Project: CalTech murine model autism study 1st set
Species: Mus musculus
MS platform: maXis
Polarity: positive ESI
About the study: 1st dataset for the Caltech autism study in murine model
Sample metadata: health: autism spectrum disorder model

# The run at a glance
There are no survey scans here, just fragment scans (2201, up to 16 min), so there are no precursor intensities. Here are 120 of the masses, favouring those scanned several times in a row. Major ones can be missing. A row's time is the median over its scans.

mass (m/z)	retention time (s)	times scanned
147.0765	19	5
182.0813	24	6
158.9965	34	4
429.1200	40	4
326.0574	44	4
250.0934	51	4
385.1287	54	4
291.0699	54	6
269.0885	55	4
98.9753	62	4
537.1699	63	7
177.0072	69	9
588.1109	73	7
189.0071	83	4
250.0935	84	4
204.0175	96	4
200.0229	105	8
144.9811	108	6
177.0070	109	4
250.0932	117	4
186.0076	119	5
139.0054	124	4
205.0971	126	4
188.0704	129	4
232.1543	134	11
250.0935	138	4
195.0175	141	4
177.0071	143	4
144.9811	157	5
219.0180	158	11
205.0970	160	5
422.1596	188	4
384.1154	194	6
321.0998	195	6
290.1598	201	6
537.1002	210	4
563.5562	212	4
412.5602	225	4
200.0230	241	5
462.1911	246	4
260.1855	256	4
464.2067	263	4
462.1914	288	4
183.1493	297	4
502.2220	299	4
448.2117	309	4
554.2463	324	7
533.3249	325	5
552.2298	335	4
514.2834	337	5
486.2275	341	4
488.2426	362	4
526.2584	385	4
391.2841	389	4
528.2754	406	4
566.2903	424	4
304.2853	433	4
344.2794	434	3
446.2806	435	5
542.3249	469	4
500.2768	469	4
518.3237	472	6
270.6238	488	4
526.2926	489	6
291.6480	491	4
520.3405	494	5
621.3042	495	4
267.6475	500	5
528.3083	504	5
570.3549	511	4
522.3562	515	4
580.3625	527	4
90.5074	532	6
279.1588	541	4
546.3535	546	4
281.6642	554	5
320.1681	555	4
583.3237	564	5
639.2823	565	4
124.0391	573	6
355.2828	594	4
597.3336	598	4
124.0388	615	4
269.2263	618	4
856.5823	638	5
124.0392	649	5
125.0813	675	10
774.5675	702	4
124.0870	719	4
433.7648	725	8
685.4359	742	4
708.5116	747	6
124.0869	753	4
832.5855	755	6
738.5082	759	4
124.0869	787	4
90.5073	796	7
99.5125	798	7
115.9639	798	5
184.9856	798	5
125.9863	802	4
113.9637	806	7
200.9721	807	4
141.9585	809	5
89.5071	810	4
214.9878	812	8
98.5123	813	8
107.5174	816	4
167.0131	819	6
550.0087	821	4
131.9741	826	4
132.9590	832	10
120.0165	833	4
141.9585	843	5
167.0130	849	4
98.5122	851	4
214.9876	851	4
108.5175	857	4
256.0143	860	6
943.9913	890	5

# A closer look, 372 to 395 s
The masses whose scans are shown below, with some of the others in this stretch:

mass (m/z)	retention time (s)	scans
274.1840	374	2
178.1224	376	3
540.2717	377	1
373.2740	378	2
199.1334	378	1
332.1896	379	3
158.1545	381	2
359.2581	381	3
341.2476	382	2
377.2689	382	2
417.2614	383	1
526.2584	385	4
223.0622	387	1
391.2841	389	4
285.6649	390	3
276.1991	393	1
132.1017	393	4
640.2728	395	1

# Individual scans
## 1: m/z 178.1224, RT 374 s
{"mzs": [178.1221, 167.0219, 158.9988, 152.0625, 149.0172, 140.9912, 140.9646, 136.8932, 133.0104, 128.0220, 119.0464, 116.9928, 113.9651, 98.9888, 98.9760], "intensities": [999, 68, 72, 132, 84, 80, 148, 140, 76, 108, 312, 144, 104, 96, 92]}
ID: The ion is C11H16NO+. A better scan would help confirm this. Much of the strong signal is not assigned to this ion.

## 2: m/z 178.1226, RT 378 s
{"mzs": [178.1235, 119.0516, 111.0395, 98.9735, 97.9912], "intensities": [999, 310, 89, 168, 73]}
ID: Ion formula probably C11H16NO+.

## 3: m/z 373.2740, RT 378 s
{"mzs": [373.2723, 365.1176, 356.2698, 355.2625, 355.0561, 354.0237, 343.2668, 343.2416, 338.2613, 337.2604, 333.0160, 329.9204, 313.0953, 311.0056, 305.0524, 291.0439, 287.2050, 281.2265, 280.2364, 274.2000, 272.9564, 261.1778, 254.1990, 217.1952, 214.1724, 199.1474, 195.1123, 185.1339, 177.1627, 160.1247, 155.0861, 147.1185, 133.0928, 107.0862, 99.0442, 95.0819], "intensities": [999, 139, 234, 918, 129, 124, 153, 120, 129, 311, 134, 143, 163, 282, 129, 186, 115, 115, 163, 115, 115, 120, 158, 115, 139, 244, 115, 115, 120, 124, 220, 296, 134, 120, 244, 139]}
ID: Ion formula probably C24H37O3+.

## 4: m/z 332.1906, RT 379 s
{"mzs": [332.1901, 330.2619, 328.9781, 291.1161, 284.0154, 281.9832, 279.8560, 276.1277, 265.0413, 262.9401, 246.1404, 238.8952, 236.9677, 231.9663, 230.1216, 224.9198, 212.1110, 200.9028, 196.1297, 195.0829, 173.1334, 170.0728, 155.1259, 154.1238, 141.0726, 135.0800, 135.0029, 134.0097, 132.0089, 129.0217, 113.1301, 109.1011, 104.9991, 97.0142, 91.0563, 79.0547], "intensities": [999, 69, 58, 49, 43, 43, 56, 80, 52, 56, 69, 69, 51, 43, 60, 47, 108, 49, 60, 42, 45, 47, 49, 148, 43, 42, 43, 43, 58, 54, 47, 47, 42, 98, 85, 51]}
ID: Neutral losses: C4H8 to 276.1277.

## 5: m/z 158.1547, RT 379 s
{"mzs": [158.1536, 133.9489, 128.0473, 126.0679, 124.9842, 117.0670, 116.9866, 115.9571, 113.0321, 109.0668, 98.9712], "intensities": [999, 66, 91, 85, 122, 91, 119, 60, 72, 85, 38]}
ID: Ion formula probably C9H20NO+. A better scan would help confirm this.

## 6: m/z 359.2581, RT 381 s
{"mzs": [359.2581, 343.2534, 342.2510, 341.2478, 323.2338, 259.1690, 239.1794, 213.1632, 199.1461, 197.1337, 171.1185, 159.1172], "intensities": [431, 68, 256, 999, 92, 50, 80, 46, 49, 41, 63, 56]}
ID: The ion is C23H35O3+. Confidence 1.00. Likely class: Steroids and steroid derivatives.
Peak assignments:
- 159.1172 C12H15+
- 199.1461 C15H19+
- 213.1632 C16H21+
- 239.1794 C18H23+
- 259.1690 C17H23O2+
- 323.2338 C23H31O+ loss of 2 H2O
- 341.2478 C23H33O2+ loss of H2O
- 359.2581 C23H35O3+ precursor

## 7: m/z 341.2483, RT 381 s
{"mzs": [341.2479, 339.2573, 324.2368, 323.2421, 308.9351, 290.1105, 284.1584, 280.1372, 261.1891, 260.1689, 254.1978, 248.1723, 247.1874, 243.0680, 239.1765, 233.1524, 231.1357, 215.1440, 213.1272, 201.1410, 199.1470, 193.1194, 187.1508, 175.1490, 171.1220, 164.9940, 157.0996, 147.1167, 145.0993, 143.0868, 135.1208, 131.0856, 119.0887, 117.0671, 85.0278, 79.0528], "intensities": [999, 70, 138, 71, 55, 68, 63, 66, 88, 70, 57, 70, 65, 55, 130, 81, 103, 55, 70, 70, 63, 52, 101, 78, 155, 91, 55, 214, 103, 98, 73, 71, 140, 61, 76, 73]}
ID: Ion formula probably C23H33O2+.

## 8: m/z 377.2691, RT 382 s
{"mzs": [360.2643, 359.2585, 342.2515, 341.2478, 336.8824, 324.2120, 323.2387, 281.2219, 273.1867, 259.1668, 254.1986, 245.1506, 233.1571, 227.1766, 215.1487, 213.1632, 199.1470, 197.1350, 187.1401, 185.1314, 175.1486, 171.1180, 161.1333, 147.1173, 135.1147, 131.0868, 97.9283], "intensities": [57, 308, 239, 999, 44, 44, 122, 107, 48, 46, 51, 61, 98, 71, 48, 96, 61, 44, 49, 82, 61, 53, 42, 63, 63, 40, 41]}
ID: The ion is C23H37O4+. Confidence 0.99. Likely class: Steroids and steroid derivatives.
Peak assignments:
- 147.1173 C11H15+
- 175.1486 C13H19+
- 185.1314 C14H17+
- 199.1470 C15H19+
- 213.1632 C16H21+
- 259.1668 C17H23O2+
- 341.2478 C23H33O2+ loss of 2 H2O
- 359.2585 C23H35O3+ loss of H2O

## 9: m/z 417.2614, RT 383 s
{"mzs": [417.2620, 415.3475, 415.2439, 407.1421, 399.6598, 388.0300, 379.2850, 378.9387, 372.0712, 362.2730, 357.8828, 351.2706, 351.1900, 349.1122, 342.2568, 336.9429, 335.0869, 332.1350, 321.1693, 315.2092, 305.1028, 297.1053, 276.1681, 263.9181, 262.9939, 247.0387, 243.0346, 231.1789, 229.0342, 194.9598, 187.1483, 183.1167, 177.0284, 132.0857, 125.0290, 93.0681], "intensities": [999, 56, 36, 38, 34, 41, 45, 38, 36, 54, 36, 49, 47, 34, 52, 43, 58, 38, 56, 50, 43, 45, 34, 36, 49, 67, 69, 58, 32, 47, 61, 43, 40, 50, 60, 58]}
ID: Ion formula probably C23H38NaO5+. This ion alone may not settle the call.

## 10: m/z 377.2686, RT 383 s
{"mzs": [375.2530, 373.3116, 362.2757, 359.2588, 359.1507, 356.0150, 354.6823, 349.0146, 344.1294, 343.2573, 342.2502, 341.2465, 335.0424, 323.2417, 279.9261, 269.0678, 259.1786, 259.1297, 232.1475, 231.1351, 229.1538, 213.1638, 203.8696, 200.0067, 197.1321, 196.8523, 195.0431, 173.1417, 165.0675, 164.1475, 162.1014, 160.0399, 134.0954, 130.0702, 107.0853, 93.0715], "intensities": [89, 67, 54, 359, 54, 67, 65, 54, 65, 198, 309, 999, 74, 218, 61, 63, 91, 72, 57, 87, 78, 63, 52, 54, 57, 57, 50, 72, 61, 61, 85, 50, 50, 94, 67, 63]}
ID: The ion is C23H37O4+. Confidence 0.99.
Peak assignments:
- 107.0853 C8H11+
- 197.1321 C15H17+
- 213.1638 C16H21+
- 341.2465 C23H33O2+ loss of 2 H2O
- 359.2588 C23H35O3+ loss of H2O

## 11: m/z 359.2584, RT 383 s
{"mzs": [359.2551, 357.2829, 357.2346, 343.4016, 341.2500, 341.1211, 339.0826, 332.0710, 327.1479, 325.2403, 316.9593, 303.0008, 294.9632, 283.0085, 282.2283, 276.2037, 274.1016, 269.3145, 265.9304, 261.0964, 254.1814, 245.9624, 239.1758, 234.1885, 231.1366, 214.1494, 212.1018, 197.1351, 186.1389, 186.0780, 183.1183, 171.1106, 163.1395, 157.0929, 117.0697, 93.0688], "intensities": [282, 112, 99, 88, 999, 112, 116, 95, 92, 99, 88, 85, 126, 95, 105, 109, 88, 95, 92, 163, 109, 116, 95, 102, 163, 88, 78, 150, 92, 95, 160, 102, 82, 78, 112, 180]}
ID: The ion is C23H35O3+. A better scan would help confirm this.

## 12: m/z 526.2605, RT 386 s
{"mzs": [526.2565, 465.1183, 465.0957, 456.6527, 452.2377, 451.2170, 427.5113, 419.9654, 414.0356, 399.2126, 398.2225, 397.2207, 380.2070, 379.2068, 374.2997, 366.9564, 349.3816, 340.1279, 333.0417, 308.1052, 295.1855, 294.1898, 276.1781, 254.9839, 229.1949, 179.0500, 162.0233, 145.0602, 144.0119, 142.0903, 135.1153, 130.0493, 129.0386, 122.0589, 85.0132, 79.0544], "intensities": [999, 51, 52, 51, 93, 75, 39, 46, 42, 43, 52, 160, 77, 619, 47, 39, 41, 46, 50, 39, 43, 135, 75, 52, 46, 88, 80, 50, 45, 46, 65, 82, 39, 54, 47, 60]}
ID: Not annotated.

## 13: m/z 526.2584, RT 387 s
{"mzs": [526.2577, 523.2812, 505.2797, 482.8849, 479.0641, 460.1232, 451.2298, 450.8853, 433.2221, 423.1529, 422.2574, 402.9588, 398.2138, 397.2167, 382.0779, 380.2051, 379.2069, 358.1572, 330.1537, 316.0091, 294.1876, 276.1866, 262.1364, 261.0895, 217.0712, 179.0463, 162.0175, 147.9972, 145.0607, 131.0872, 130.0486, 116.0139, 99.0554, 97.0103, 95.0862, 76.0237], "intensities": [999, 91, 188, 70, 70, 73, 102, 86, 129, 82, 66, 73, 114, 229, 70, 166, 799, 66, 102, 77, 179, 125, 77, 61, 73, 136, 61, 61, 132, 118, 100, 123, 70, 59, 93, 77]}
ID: Neutral losses: C5H7NO3 to 397.2167.

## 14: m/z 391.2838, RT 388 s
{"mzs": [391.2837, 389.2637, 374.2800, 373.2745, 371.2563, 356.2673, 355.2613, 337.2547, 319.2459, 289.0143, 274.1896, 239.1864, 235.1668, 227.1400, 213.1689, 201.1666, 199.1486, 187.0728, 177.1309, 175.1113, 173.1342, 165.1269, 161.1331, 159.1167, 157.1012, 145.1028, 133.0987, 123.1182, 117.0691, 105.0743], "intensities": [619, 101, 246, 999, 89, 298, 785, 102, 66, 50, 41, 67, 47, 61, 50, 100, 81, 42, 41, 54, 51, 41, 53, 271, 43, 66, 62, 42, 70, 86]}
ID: The ion is C24H39O4+. Confidence 1.00. Likely class: Steroids and steroid derivatives.
Peak assignments:
- 117.0691 C9H9+
- 157.1012 C12H13+
- 159.1167 C12H15+
- 161.1331 C12H17+
- 165.1269 C11H17O+
- 175.1113 C12H15O+
- 199.1486 C15H19+
- 235.1668 C15H23O2+
- 355.2613 C24H35O2+ loss of 2 H2O
- 373.2745 C24H37O3+ loss of H2O
- 391.2837 C24H39O4+ precursor

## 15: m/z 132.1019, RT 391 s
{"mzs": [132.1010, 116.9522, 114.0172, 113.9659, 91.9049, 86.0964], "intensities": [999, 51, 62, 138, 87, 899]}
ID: Likely formula C6H13NO2 ([M+H]+, ion C6H14NO2+). Confidence 0.98. Likely class: Carboxylic acids and derivatives.
Peak assignments:
- 86.0964 C5H12N+ loss of CH2O2
- 132.1010 C6H14NO2+ precursor

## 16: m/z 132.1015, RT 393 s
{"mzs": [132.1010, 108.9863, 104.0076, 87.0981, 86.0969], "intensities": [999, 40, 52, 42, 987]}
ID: Likely formula C6H13NO2 ([M+H]+, ion C6H14NO2+). Confidence 0.93. Likely class: Carboxylic acids and derivatives.
Structure candidates for C6H13NO2 [M+H]+, most likely first:
- Leucine, CC(C)CC(N)C(=O)O, p=0.30
- other, p=0.70
Peak assignments:
- 86.0969 C5H12N+ loss of CH2O2
- 132.1010 C6H14NO2+ precursor

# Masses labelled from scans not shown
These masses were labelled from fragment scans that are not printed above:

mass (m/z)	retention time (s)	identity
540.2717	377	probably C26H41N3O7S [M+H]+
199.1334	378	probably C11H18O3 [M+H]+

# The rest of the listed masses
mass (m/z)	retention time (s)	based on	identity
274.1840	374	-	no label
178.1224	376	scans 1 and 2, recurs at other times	probably C11H16NO+ (the spectrum may be mixed) (perhaps background, or a peak's tail)
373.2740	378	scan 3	tentatively C24H37O3+
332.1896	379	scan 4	no label
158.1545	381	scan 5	tentatively C9H20NO+
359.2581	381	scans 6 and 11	C23H35O3+
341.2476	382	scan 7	tentatively C23H33O2+
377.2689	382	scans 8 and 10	C23H37O4+
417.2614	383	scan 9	tentatively C23H38NaO5+
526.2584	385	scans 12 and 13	no label
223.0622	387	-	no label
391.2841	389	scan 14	C24H39O4+
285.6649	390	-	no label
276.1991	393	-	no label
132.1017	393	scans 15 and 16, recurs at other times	probably C6H13NO2 [M+H]+ (perhaps background, or a peak's tail)
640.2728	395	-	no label